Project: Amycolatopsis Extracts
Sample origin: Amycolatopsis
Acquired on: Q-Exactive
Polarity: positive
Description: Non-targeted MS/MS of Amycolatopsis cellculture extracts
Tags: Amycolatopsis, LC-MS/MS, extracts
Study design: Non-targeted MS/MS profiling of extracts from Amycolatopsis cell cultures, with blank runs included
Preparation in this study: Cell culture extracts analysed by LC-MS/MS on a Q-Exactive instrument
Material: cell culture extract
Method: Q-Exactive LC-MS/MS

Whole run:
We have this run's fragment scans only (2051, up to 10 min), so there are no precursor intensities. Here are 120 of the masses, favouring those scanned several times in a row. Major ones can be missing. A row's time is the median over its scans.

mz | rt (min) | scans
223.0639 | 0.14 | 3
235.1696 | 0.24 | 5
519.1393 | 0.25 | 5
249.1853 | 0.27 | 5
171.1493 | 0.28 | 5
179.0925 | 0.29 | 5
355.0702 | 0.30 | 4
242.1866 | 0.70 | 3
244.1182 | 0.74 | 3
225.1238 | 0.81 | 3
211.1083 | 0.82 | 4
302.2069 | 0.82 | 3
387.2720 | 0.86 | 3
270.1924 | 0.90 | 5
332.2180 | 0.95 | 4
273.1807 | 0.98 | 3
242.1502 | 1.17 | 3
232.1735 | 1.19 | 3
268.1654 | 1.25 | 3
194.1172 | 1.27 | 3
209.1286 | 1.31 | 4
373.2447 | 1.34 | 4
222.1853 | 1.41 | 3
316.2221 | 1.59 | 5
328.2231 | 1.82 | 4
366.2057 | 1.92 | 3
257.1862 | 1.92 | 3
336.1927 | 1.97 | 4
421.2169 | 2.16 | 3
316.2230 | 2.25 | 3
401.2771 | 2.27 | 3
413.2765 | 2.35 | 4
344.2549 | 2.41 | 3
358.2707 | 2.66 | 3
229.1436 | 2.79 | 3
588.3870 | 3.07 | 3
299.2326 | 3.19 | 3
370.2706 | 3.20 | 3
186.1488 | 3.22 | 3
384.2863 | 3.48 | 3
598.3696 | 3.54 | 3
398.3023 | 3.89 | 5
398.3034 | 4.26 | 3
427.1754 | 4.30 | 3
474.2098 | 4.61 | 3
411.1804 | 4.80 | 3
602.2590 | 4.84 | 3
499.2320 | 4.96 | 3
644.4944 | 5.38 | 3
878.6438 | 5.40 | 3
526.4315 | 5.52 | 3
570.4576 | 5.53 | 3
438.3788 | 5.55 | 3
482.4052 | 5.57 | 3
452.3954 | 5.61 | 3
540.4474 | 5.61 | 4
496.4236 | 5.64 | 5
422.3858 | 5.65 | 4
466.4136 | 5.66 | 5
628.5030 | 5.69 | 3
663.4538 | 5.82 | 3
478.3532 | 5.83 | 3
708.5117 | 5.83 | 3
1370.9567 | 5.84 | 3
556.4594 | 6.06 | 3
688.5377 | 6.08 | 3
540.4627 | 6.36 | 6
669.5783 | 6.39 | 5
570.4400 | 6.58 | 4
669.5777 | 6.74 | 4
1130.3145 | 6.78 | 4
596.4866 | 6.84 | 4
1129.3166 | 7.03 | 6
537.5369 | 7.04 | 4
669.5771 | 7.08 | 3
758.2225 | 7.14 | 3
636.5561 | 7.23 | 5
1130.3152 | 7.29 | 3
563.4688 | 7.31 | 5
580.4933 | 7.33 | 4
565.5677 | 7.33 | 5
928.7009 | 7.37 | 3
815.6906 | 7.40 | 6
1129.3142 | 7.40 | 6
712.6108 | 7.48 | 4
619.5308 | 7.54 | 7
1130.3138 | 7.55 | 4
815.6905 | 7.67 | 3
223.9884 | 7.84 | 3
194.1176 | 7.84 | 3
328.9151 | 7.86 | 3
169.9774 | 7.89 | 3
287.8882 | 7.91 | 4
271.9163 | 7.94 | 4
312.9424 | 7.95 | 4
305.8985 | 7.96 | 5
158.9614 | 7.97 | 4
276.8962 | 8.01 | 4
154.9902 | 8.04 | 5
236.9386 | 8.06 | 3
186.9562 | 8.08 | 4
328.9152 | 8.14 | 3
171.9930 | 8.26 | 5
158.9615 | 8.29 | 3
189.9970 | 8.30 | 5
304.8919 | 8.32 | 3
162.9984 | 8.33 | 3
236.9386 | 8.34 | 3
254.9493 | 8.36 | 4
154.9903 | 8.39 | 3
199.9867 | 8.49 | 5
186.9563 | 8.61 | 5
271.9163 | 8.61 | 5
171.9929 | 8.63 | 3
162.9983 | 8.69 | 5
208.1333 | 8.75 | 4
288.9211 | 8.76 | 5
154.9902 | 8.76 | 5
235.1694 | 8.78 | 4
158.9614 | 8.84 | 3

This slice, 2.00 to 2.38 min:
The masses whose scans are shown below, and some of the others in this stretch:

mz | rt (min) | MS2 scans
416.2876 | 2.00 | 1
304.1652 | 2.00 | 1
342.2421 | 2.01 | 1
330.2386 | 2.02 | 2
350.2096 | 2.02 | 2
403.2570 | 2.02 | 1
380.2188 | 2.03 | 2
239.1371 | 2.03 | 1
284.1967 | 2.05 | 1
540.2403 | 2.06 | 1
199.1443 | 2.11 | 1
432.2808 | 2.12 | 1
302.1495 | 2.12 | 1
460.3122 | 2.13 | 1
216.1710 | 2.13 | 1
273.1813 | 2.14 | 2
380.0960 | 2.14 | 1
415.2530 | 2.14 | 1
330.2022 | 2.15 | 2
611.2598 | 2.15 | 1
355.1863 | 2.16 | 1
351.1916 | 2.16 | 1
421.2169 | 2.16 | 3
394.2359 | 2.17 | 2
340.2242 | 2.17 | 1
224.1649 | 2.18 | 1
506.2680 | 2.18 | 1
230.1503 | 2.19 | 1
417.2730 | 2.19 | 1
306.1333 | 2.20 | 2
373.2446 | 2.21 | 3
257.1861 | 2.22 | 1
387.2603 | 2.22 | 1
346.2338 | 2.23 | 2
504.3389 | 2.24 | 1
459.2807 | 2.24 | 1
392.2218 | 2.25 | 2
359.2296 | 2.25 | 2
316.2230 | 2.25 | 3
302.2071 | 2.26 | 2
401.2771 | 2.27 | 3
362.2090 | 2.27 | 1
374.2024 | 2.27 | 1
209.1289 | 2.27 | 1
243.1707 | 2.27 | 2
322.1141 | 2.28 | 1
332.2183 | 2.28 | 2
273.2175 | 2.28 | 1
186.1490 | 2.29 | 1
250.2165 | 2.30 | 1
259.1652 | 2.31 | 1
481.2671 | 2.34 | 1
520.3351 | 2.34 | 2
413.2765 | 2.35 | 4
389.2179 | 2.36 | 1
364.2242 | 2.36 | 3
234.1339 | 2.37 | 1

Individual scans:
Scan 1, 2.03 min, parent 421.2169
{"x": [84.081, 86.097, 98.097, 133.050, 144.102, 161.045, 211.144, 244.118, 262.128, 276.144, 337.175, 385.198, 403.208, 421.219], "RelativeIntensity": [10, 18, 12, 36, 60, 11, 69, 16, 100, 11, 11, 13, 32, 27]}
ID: Best ion formula, uncertain: C18H33N2O9+. This ion alone may not settle the call.
Annotated peaks: 84.081 C5H10N+; 86.097 C5H12N+; 98.097 C6H12N+; 133.050 C5H9O4+; 144.102 C7H14NO2+; 161.045 C6H9O5+; 211.144 C11H19N2O2+; 244.118 C11H18NO5+ (C7H15NO4 lost); 262.128 C11H20NO6+ (C7H13NO3 lost); 276.144 C12H22NO6+ (C6H11NO3 lost); 337.175 C17H25N2O5+; 385.198 C18H29N2O7+ (2 H2O lost); 403.208 C18H31N2O8+ (H2O lost); 421.219 C18H33N2O9+ (precursor)

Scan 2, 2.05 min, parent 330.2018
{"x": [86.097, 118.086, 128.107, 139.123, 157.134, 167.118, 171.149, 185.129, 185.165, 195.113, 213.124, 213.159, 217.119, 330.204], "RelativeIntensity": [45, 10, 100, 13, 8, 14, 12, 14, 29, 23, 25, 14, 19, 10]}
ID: C15H28N3O5+; most likely C15H27N3O5 as [M+H]+. No structure assigned.
Annotated peaks: 86.097 C5H12N+; 118.086 C5H12NO2+; 128.107 C7H14NO+; 139.123 C8H15N2+ (C7H13NO5 lost); 157.134 C8H17N2O+ (C7H11NO4 lost); 167.118 C9H15N2O+ (C6H13NO4 lost); 171.149 C9H19N2O+ (C6H9NO4 lost); 185.129 C9H17N2O2+ (C6H11NO3 lost); 185.165 C10H21N2O+ (C5H7NO4 lost); 195.113 C10H15N2O2+ (C5H13NO3 lost); 213.124 C10H17N2O3+ (C5H11NO2 lost); 213.159 C11H21N2O2+ (C4H7NO3 lost); 217.119 C9H17N2O4+ (C6H11NO lost); 330.204 C15H28N3O5+ (precursor)

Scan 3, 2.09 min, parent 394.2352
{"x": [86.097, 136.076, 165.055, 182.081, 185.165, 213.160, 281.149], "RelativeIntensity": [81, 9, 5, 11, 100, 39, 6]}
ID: Tentatively Leu-Val-Tyr, CC(C)CC(N)C(=O)NC(C(=O)NC(Cc1ccc(O)cc1)C(=O)O)C(C)C or a related isomer (C20H31N3O5, [M+H]+). Class: Polypeptides.
Annotated peaks: 86.097 C5H12N+; 136.076 C8H10NO+; 165.055 C9H9O3+; 182.081 C9H12NO3+; 185.165 C10H21N2O+; 213.160 C11H21N2O2+ (C9H11NO3 lost); 281.149 C14H21N2O4+ (C6H11NO lost)
Chance of each structure for C20H31N3O5 [M+H]+: Leu-Val-Tyr, CC(C)CC(N)C(=O)NC(C(=O)NC(Cc1ccc(O)cc1)C(=O)O)C(C)C: 41%; Ile-Val-Tyr, CCC(C)C(N)C(=O)NC(C(=O)NC(Cc1ccc(O)cc1)C(=O)O)C(C)C: 12%; none of these: 47%

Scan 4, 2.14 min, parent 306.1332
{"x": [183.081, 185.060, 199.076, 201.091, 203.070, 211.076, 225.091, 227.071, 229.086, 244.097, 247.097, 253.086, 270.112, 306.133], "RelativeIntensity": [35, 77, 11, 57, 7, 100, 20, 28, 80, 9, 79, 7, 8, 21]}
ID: Ion formula C16H20NO5+; adduct and structure open.
Annotated peaks: 183.081 C13H11O+ (C3H9NO4 lost); 185.060 C12H9O2+ (C4H11NO3 lost); 199.076 C13H11O2+ (C3H9NO3 lost); 201.091 C13H13O2+ (C3H7NO3 lost); 203.070 C12H11O3+ (C4H9NO2 lost); 211.076 C14H11O2+; 225.091 C15H13O2+; 227.071 C14H11O3+; 229.086 C14H13O3+ (C2H7NO2 lost); 244.097 C14H14NO3+ (C2H6O2 lost); 247.097 C14H15O4+ (C2H5NO lost); 253.086 C16H13O3+ (2 H2O + NH3 lost); 270.112 C16H16NO3+ (2 H2O lost); 306.133 C16H20NO5+ (precursor)

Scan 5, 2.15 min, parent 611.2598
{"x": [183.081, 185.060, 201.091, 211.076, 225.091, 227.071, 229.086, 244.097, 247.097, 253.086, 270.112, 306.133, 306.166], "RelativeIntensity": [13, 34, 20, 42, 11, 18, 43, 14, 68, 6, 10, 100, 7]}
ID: Possibly a dimer of the ion at 306.133. Formula candidates: C32H39N2O10+, score 0.11.

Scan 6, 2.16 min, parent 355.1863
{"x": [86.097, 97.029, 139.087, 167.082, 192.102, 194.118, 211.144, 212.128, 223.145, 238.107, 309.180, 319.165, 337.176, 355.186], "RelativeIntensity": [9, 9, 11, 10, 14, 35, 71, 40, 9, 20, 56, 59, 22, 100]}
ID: C17H27N2O6+; most likely C17H26N2O6 as [M+H]+. No structure assigned.
Annotated peaks: 86.097 C5H12N+; 97.029 C5H5O2+; 139.087 C7H11N2O+; 167.082 C8H11N2O2+ (C9H16O4 lost); 192.102 C11H14NO2+ (C6H13NO4 lost); 194.118 C11H16NO2+ (C6H11NO4 lost); 211.144 C11H19N2O2+ (C6H8O4 lost); 212.128 C11H18NO3+ (C6H9NO3 lost); 223.145 C12H19N2O2+ (C5H8O4 lost); 238.107 C12H16NO4+ (C5H11NO2 lost); 309.180 C16H25N2O4+ (CH2O2 lost); 319.165 C17H23N2O4+ (2 H2O lost); 337.176 C17H25N2O5+ (H2O lost); 355.186 C17H27N2O6+ (precursor)
Chance of each structure for C17H26N2O6 [M+H]+: CC(C)CC1C(=O)N2CCCC2C2(O)OC(C(=O)O)(C(C)C)C(=O)N12: 27%; none of these: 73%

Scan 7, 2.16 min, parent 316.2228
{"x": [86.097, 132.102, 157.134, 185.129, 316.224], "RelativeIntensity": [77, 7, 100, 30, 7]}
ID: C15H30N3O4+; most likely C15H29N3O4 as [M+H]+. No structure assigned.
Annotated peaks: 86.097 C5H12N+; 132.102 C6H14NO2+ (C9H16N2O2 lost); 157.134 C8H17N2O+ (C7H13NO3 lost); 185.129 C9H17N2O2+ (C6H13NO2 lost); 316.224 C15H30N3O4+ (precursor)
Chance of each structure for C15H29N3O4 [M+H]+: Ala-Ile-Ile, CCC(C)C(NC(=O)C(NC(=O)C(C)N)C(C)CC)C(=O)O: 8%; Ala-Ile-Leu, CCC(C)C(NC(=O)C(C)N)C(=O)NC(CC(C)C)C(=O)O: 6%; Ala-Leu-Ile, CCC(C)C(NC(=O)C(CC(C)C)NC(=O)C(C)N)C(=O)O: 5%; Ala-Leu-Leu, CC(C)CC(NC(=O)C(CC(C)C)NC(=O)C(C)N)C(=O)O: 3%; none of these: 78%

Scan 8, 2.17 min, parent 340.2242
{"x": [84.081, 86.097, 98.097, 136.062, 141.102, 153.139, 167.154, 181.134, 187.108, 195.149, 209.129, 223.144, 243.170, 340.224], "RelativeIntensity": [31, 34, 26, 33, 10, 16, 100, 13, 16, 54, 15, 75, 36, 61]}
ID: C17H30N3O4+; most likely C17H29N3O4 as [M+H]+. No structure assigned.
Annotated peaks: 84.081 C5H10N+; 86.097 C5H12N+; 98.097 C6H12N+; 141.102 C7H13N2O+ (C10H17NO3 lost); 153.139 C9H17N2+ (C8H13NO4 lost); 167.154 C10H19N2+ (C7H11NO4 lost); 181.134 C10H17N2O+ (C7H13NO3 lost); 187.108 C8H15N2O3+ (C9H15NO lost); 195.149 C11H19N2O+ (C6H11NO3 lost); 209.129 C11H17N2O2+ (C6H13NO2 lost); 223.144 C12H19N2O2+ (C5H11NO2 lost); 243.170 C12H23N2O3+ (C5H7NO lost); 340.224 C17H30N3O4+ (precursor)

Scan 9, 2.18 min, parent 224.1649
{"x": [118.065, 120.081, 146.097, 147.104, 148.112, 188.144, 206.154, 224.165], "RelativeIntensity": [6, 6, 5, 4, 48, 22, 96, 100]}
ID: C13H22NO2+; most likely C13H21NO2 as [M+H]+. No structure assigned. Class: Benzene and substituted derivatives.
Annotated peaks: 118.065 C8H8N+; 120.081 C8H10N+ (C5H12O2 lost); 146.097 C10H12N+; 148.112 C10H14N+ (C3H8O2 lost); 188.144 C13H18N+ (2 H2O lost); 206.154 C13H20NO+ (H2O lost); 224.165 C13H22NO2+ (precursor)
Chance of each structure for C13H21NO2 [M+H]+: 1-[N-(2-hydroxypropyl)-4-methylanilino]propan-2-ol, Cc1ccc(N(CC(C)O)CC(C)O)cc1: 34%; 1-[N-(2-hydroxypropyl)-3-methylanilino]propan-2-ol, Cc1cccc(N(CC(C)O)CC(C)O)c1: 15%; 1-[N-(2-hydroxypropyl)-2-methylanilino]propan-2-ol, Cc1ccccc1N(CC(C)O)CC(C)O: 6%; none of these: 45%

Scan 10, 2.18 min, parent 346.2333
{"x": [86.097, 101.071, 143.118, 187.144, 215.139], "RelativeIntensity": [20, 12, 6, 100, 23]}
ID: Tentatively Thr-Ile-Leu, CCC(C)C(NC(=O)C(N)C(C)O)C(=O)NC(CC(C)C)C(=O)O or a related isomer (C16H31N3O5, [M+H]+). Class: Polypeptides.
Annotated peaks: 86.097 C5H12N+; 101.071 C4H9N2O+; 143.118 C7H15N2O+; 187.144 C9H19N2O2+ (C7H13NO3 lost); 215.139 C10H19N2O3+ (C6H13NO2 lost)
Chance of each structure for C16H31N3O5 [M+H]+: Thr-Ile-Leu, CCC(C)C(NC(=O)C(N)C(C)O)C(=O)NC(CC(C)C)C(=O)O: 9%; Thr-Ile-Ile, CCC(C)C(NC(=O)C(NC(=O)C(N)C(C)O)C(C)CC)C(=O)O: 5%; Thr-Leu-Leu, CC(C)CC(NC(=O)C(CC(C)C)NC(=O)C(N)C(C)O)C(=O)O: 5%; Thr-Leu-Ile, CCC(C)C(NC(=O)C(CC(C)C)NC(=O)C(N)C(C)O)C(=O)O: 4%; none of these: 77%

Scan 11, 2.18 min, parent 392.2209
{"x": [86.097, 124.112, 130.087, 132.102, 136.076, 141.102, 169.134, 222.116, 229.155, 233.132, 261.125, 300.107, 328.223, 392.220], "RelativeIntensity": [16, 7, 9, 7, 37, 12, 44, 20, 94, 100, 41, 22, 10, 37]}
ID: C17H34N3O5S+; most likely C17H33N3O5S as [M+H]+. No structure assigned. Class: Polypeptides.
Annotated peaks: 86.097 C5H12N+; 124.112 C8H14N+; 130.087 C6H12NO2+; 132.102 C6H14NO2+; 136.076 C8H10NO+; 141.102 C7H13N2O+; 169.134 C9H17N2O+; 222.116 C9H20NO3S+ (C8H14N2O2 lost); 229.155 C11H21N2O3+ (C6H13NO2S lost); 233.132 C10H21N2O2S+ (C7H13NO3 lost); 328.223 C16H30N3O4+ (CH4OS lost); 392.220 C17H34N3O5S+ (precursor)

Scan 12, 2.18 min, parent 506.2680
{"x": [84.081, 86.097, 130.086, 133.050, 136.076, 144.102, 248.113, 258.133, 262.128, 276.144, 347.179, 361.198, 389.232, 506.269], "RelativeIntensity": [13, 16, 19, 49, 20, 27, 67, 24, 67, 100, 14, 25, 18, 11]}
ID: Fragments with one fitting formula: 144.102 C7H14NO2+, 86.097 C5H12N+, 84.081 C5H10N+. Commonly read as 86.097 (leucine or isoleucine immonium), though other structures fit.

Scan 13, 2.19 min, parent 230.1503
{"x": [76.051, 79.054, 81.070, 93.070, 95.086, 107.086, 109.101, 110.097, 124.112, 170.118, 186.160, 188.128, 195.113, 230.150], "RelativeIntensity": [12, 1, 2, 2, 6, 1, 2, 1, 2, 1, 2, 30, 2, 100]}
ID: Ion C10H20N3O3+; neutral C10H19N3O3, RDBE 3; structure open.
Annotated peaks: 79.054 C6H7+ (C4H13N3O3 lost); 81.070 C6H9+ (C4H11N3O3 lost); 93.070 C7H9+ (C3H11N3O3 lost); 95.086 C7H11+ (C3H9N3O3 lost); 107.086 C8H11+ (C2H9N3O3 lost); 109.101 C8H13+ (C2H7N3O3 lost); 110.097 C7H12N+ (C3H8N2O3 lost); 124.112 C8H14N+ (C2H6N2O3 lost); 170.118 C9H16NO2+ (CH4N2O lost); 186.160 C9H20N3O+ (CO2 lost); 188.128 C9H18NO3+ (CH2N2 lost); 195.113 C10H15N2O2+ (H2O + NH3 lost); 230.150 C10H20N3O3+ (precursor)

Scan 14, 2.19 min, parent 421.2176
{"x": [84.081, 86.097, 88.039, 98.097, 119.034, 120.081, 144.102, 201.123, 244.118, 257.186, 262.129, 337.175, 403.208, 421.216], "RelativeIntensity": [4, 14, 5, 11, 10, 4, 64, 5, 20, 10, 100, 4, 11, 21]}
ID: Best ion formula, uncertain: C18H33N2O9+. This ion alone may not settle the call.
Annotated peaks: 84.081 C5H10N+; 86.097 C5H12N+; 88.039 C3H6NO2+; 98.097 C6H12N+; 119.034 C4H7O4+; 120.081 C8H10N+; 144.102 C7H14NO2+; 201.123 C9H17N2O3+; 244.118 C11H18NO5+ (C7H15NO4 lost); 257.186 C13H25N2O3+ (C5H8O6 lost); 262.129 C11H20NO6+ (C7H13NO3 lost); 337.175 C17H25N2O5+; 403.208 C18H31N2O8+ (H2O lost); 421.216 C18H33N2O9+ (precursor)

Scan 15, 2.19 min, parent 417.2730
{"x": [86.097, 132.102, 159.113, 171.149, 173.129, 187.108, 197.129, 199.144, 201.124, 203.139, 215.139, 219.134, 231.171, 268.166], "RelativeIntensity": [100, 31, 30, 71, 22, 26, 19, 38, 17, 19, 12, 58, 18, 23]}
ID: Best ion formula, uncertain: C19H37N4O6+. This scan alone may not settle the call.
Annotated peaks: 86.097 C5H12N+; 132.102 C6H14NO2+; 159.113 C7H15N2O2+; 171.149 C9H19N2O+; 173.129 C8H17N2O2+; 187.108 C8H15N2O3+; 197.129 C10H17N2O2+; 199.144 C10H19N2O2+; 201.124 C9H17N2O3+; 203.139 C9H19N2O3+; 215.139 C10H19N2O3+; 219.134 C9H19N2O4+ (C10H18N2O2 lost); 231.171 C11H23N2O3+ (C8H14N2O3 lost); 268.166 C13H22N3O3+ (C6H15NO3 lost)

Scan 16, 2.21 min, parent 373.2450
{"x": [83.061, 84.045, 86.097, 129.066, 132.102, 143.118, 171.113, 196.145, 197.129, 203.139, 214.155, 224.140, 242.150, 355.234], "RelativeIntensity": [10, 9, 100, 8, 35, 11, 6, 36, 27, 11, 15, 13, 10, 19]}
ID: Tentatively Gln-Leu-Ile, CCC(C)C(NC(=O)C(CC(C)C)NC(=O)C(N)CCC(N)=O)C(=O)O or a related isomer (C17H32N4O5, [M+H]+).
Annotated peaks: 83.061 C4H7N2+; 84.045 C4H6NO+; 86.097 C5H12N+; 129.066 C5H9N2O2+; 132.102 C6H14NO2+; 143.118 C7H15N2O+; 171.113 C8H15N2O2+; 196.145 C10H18N3O+ (C7H15NO4 lost); 197.129 C10H17N2O2+ (C7H16N2O3 lost); 203.139 C9H19N2O3+ (C8H14N2O2 lost); 214.155 C10H20N3O2+ (C7H13NO3 lost); 224.140 C11H18N3O2+ (C6H15NO3 lost); 242.150 C11H20N3O3+ (C6H13NO2 lost); 355.234 C17H31N4O4+ (H2O lost)

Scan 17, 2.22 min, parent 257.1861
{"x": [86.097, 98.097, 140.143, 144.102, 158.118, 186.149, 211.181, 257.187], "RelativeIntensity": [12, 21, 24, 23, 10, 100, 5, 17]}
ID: C13H25N2O3+; most likely C13H24N2O3 as [M+H]+. No structure assigned. Class: Carboxylic acids and derivatives.
Annotated peaks: 86.097 C5H12N+ (C8H13NO3 lost); 98.097 C6H12N+ (C7H13NO3 lost); 140.143 C9H18N+ (C4H7NO3 lost); 144.102 C7H14NO2+ (C6H11NO lost); 158.118 C8H16NO2+ (C5H9NO lost); 186.149 C10H20NO2+ (C3H5NO lost); 211.181 C12H23N2O+ (CH2O2 lost); 257.187 C13H25N2O3+ (precursor)

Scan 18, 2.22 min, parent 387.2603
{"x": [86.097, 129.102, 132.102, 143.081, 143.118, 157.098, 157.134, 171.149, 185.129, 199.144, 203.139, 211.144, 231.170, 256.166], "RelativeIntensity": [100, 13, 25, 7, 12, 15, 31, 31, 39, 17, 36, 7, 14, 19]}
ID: C18H35N4O5+; most likely C18H34N4O5 as [M+H]+. No structure assigned. Class: Polypeptides.
Annotated peaks: 86.097 C5H12N+; 129.102 C6H13N2O+; 132.102 C6H14NO2+; 143.081 C6H11N2O2+; 143.118 C7H15N2O+; 157.098 C7H13N2O2+; 157.134 C8H17N2O+; 171.149 C9H19N2O+; 185.129 C9H17N2O2+; 199.144 C10H19N2O2+ (C8H16N2O3 lost); 203.139 C9H19N2O3+ (C9H16N2O2 lost); 211.144 C11H19N2O2+ (C7H16N2O3 lost); 231.170 C11H23N2O3+ (C7H12N2O2 lost); 256.166 C12H22N3O3+ (C6H13NO2 lost)
Chance of each structure for C18H34N4O5 [M+H]+: CCC(C)C(N)C(=O)NC(C)C(=O)NC(C)C(=O)NC(C(=O)O)C(C)CC: 5%; CC(C)CC(N)C(=O)NC(C)C(=O)NC(C)C(=O)NC(CC(C)C)C(=O)O (in silico): 4%; CC(C)CC(NC(=O)C(C)NC(=O)C(CC(C)C)NC(=O)C(C)N)C(=O)O: 4%; none of these: 87%

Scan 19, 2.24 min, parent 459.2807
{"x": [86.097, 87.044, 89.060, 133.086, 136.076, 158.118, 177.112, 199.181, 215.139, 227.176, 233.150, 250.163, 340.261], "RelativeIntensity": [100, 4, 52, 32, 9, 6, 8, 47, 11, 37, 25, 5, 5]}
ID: Best ion formula, uncertain: C21H39N4O7+.
Annotated peaks: 86.097 C5H12N+; 87.044 C4H7O2+; 89.060 C4H9O2+; 133.086 C6H13O3+; 136.076 C8H10NO+; 158.118 C8H16NO2+; 177.112 C8H17O4+; 199.181 C11H23N2O+; 215.139 C10H19N2O3+; 227.176 C12H23N2O2+; 233.150 C10H21N2O4+
Chance of each structure for C21H38N4O7 [M+H]+: CCC(C)C(N)C(=O)NC(CC(C)C)C(=O)NC(CC(=O)O)C(=O)NC(C(=O)O)C(C)C: 35%; none of these: 65%

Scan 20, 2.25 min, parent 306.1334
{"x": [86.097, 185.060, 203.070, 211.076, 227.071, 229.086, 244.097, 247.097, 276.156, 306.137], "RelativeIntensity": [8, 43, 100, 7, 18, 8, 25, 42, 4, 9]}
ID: C16H20NO5+; most likely C16H19NO5 as [M+H]+. No structure assigned.
Annotated peaks: 86.097 C5H12N+; 185.060 C12H9O2+ (C4H11NO3 lost); 203.070 C12H11O3+ (C4H9NO2 lost); 211.076 C14H11O2+; 227.071 C14H11O3+; 229.086 C14H13O3+ (C2H7NO2 lost); 244.097 C14H14NO3+ (C2H6O2 lost); 247.097 C14H15O4+ (C2H5NO lost); 306.137 C16H20NO5+ (precursor)

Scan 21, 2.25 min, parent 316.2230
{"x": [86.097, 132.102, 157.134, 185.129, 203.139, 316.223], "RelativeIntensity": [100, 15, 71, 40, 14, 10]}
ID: C15H30N3O4+; most likely C15H29N3O4 as [M+H]+. No structure assigned.
Annotated peaks: 86.097 C5H12N+; 132.102 C6H14NO2+ (C9H16N2O2 lost); 157.134 C8H17N2O+ (C7H13NO3 lost); 185.129 C9H17N2O2+ (C6H13NO2 lost); 203.139 C9H19N2O3+ (C6H11NO lost); 316.223 C15H30N3O4+ (precursor)
Chance of each structure for C15H29N3O4 [M+H]+: Leu-Ala-Leu, CC(C)CC(N)C(=O)NC(C)C(=O)NC(CC(C)C)C(=O)O: 13%; none of these: 87%

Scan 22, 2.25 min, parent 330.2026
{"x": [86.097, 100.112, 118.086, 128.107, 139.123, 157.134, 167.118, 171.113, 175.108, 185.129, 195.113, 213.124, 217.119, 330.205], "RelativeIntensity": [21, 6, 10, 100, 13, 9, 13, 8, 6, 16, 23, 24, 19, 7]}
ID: C15H28N3O5+; most likely C15H27N3O5 as [M+H]+. No structure assigned.
Annotated peaks: 86.097 C5H12N+; 100.112 C6H14N+; 118.086 C5H12NO2+; 128.107 C7H14NO+; 139.123 C8H15N2+ (C7H13NO5 lost); 157.134 C8H17N2O+ (C7H11NO4 lost); 167.118 C9H15N2O+ (C6H13NO4 lost); 171.113 C8H15N2O2+ (C7H13NO3 lost); 175.108 C7H15N2O3+ (C8H13NO2 lost); 185.129 C9H17N2O2+ (C6H11NO3 lost); 195.113 C10H15N2O2+ (C5H13NO3 lost); 213.124 C10H17N2O3+ (C5H11NO2 lost); 217.119 C9H17N2O4+ (C6H11NO lost); 330.205 C15H28N3O5+ (precursor)

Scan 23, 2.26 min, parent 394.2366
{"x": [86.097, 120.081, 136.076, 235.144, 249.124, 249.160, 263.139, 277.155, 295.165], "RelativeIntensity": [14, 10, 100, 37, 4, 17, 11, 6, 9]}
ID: Tentatively Tyr-Leu-Val, CC(C)CC(NC(=O)C(N)Cc1ccc(O)cc1)C(=O)NC(C(=O)O)C(C)C or a related isomer (C20H31N3O5, [M+H]+). Class: Carboxylic acids and derivatives.
Annotated peaks: 86.097 C5H12N+; 120.081 C8H10N+; 136.076 C8H10NO+; 235.144 C13H19N2O2+ (C7H13NO3 lost); 249.124 C13H17N2O3+ (C7H15NO2 lost); 249.160 C14H21N2O2+ (C6H11NO3 lost); 263.139 C14H19N2O3+ (C6H13NO2 lost); 277.155 C15H21N2O3+ (C5H11NO2 lost); 295.165 C15H23N2O4+ (C5H9NO lost)
Chance of each structure for C20H31N3O5 [M+H]+: Tyr-Leu-Val, CC(C)CC(NC(=O)C(N)Cc1ccc(O)cc1)C(=O)NC(C(=O)O)C(C)C: 35%; Tyr-Ile-Val, CCC(C)C(NC(=O)C(N)Cc1ccc(O)cc1)C(=O)NC(C(=O)O)C(C)C: 5%; Tyr-Val-Leu, CC(C)CC(NC(=O)C(NC(=O)C(N)Cc1ccc(O)cc1)C(C)C)C(=O)O: 4%; none of these: 56%

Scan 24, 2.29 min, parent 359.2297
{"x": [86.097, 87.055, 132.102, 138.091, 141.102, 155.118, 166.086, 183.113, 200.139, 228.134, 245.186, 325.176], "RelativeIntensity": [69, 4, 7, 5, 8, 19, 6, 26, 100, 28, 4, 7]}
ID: Tentatively Asn-Leu-Ile, CCC(C)C(NC(=O)C(CC(C)C)NC(=O)C(N)CC(N)=O)C(=O)O or a related isomer (C16H30N4O5, [M+H]+). Class: Polypeptides.
Annotated peaks: 86.097 C5H12N+; 87.055 C3H7N2O+; 132.102 C6H14NO2+; 138.091 C8H12NO+; 141.102 C7H13N2O+; 155.118 C8H15N2O+; 166.086 C9H12NO2+ (C7H19N3O3 lost); 183.113 C9H15N2O2+ (C7H16N2O3 lost); 200.139 C9H18N3O2+ (C7H13NO3 lost); 228.134 C10H18N3O3+ (C6H13NO2 lost); 245.186 C12H25N2O3+ (C4H6N2O2 lost)

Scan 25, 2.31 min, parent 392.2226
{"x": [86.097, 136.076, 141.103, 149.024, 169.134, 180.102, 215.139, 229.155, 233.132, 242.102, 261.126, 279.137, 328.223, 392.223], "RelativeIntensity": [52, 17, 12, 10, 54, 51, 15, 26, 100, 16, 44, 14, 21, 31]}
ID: C17H34N3O5S+; most likely C17H33N3O5S as [M+H]+. No structure assigned. Class: Polypeptides.
Annotated peaks: 86.097 C5H12N+; 136.076 C8H10NO+; 141.103 C7H13N2O+; 149.024 C8H5O3+; 169.134 C9H17N2O+; 180.102 C10H14NO2+; 215.139 C10H19N2O3+ (C7H15NO2S lost); 229.155 C11H21N2O3+ (C6H13NO2S lost); 233.132 C10H21N2O2S+ (C7H13NO3 lost); 242.102 C11H16NO5+; 261.126 C11H21N2O3S+ (C6H13NO2 lost); 279.137 C11H23N2O4S+ (C6H11NO lost); 328.223 C16H30N3O4+ (CH4OS lost); 392.223 C17H34N3O5S+ (precursor)

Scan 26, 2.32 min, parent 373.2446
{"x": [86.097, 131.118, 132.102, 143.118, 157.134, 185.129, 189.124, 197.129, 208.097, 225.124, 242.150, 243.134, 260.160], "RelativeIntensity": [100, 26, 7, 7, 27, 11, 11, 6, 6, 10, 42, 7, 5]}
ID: Tentatively Gln-Leu-Ile, CCC(C)C(NC(=O)C(CC(C)C)NC(=O)C(N)CCC(N)=O)C(=O)O or a related isomer (C17H32N4O5, [M+H]+).
Annotated peaks: 86.097 C5H12N+; 131.118 C6H15N2O+; 132.102 C6H14NO2+; 143.118 C7H15N2O+; 157.134 C8H17N2O+; 185.129 C9H17N2O2+ (C8H16N2O3 lost); 189.124 C8H17N2O3+ (C9H16N2O2 lost); 197.129 C10H17N2O2+ (C7H16N2O3 lost); 225.124 C11H17N2O3+ (C6H16N2O2 lost); 242.150 C11H20N3O3+ (C6H13NO2 lost); 243.134 C11H19N2O4+ (C6H14N2O lost); 260.160 C11H22N3O4+ (C6H11NO lost)

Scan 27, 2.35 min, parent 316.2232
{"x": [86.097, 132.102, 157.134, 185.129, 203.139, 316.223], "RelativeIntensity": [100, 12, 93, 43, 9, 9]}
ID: C15H30N3O4+; most likely C15H29N3O4 as [M+H]+. No structure assigned.
Annotated peaks: 86.097 C5H12N+; 132.102 C6H14NO2+ (C9H16N2O2 lost); 157.134 C8H17N2O+ (C7H13NO3 lost); 185.129 C9H17N2O2+ (C6H13NO2 lost); 203.139 C9H19N2O3+ (C6H11NO lost); 316.223 C15H30N3O4+ (precursor)
Chance of each structure for C15H29N3O4 [M+H]+: Ala-Ile-Ile, CCC(C)C(NC(=O)C(NC(=O)C(C)N)C(C)CC)C(=O)O: 8%; Ala-Ile-Leu, CCC(C)C(NC(=O)C(C)N)C(=O)NC(CC(C)C)C(=O)O: 6%; Ala-Leu-Ile, CCC(C)C(NC(=O)C(CC(C)C)NC(=O)C(C)N)C(=O)O: 5%; Ala-Leu-Leu, CC(C)CC(NC(=O)C(CC(C)C)NC(=O)C(C)N)C(=O)O: 3%; none of these: 78%

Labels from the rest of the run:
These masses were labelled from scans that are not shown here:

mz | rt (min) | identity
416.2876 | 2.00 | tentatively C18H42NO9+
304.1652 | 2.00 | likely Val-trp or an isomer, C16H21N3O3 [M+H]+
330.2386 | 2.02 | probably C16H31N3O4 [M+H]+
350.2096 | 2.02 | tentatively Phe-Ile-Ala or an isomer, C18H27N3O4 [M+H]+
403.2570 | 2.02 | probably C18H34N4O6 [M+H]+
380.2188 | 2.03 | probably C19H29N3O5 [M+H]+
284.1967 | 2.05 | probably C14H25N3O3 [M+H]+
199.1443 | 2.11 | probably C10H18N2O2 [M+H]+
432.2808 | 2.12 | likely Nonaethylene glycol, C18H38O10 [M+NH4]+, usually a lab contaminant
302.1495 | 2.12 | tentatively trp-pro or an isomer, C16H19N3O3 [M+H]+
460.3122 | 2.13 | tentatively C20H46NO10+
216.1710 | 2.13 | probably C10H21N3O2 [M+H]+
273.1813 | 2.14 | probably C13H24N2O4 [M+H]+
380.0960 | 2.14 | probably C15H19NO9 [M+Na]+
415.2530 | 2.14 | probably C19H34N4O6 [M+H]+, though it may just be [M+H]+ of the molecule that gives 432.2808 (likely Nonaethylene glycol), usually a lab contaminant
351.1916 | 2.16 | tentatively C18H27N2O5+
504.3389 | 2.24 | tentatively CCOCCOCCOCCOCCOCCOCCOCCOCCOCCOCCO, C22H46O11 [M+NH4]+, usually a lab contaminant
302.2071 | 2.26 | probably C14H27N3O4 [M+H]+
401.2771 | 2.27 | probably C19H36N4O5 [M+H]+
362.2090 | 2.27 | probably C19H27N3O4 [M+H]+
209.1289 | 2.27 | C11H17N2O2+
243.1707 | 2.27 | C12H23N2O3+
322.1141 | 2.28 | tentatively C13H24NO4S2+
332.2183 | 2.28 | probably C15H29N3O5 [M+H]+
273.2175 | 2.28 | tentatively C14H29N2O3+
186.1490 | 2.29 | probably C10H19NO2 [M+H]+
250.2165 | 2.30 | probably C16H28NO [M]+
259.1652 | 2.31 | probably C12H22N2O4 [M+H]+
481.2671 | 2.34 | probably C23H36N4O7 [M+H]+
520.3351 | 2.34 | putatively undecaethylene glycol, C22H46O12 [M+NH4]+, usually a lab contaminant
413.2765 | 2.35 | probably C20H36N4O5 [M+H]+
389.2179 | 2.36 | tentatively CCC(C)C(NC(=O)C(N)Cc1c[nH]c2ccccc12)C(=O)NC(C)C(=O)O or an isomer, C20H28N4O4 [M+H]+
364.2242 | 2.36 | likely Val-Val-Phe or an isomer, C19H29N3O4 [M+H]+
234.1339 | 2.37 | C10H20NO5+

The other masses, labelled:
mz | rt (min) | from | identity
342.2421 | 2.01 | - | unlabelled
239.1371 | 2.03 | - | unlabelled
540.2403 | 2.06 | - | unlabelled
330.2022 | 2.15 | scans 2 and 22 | probably C15H27N3O5 [M+H]+
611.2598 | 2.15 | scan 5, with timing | probably [2M+H]+ of the molecule that gives 306.1333 (C16H19NO5)
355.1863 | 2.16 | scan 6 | probably C17H26N2O6 [M+H]+
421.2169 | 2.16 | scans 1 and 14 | tentatively C18H33N2O9+
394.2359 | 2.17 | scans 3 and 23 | tentatively Leu-Val-Tyr or an isomer, C20H31N3O5 [M+H]+
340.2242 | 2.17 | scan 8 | probably C17H29N3O4 [M+H]+
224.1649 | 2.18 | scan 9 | probably C13H21NO2 [M+H]+
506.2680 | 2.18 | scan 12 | unlabelled
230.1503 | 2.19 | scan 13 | C10H20N3O3+
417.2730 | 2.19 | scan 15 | tentatively C19H37N4O6+
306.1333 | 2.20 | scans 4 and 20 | probably C16H19NO5 [M+H]+
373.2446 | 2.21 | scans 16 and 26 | tentatively Gln-Leu-Ile or an isomer, C17H32N4O5 [M+H]+
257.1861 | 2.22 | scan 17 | probably C13H24N2O3 [M+H]+
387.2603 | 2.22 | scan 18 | probably C18H34N4O5 [M+H]+
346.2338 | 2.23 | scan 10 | tentatively Thr-Ile-Leu or an isomer, C16H31N3O5 [M+H]+
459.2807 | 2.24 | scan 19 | tentatively C21H39N4O7+
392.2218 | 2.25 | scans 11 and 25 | probably C17H33N3O5S [M+H]+
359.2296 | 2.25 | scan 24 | tentatively Asn-Leu-Ile or an isomer, C16H30N4O5 [M+H]+
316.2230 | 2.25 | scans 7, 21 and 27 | probably C15H29N3O4 [M+H]+
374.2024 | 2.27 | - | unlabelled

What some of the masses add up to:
- At 2.20 min, 2 masses probably come from one molecule, C16H19NO5: 306.1333 [M+H]+ and 611.2598 [2M+H]+.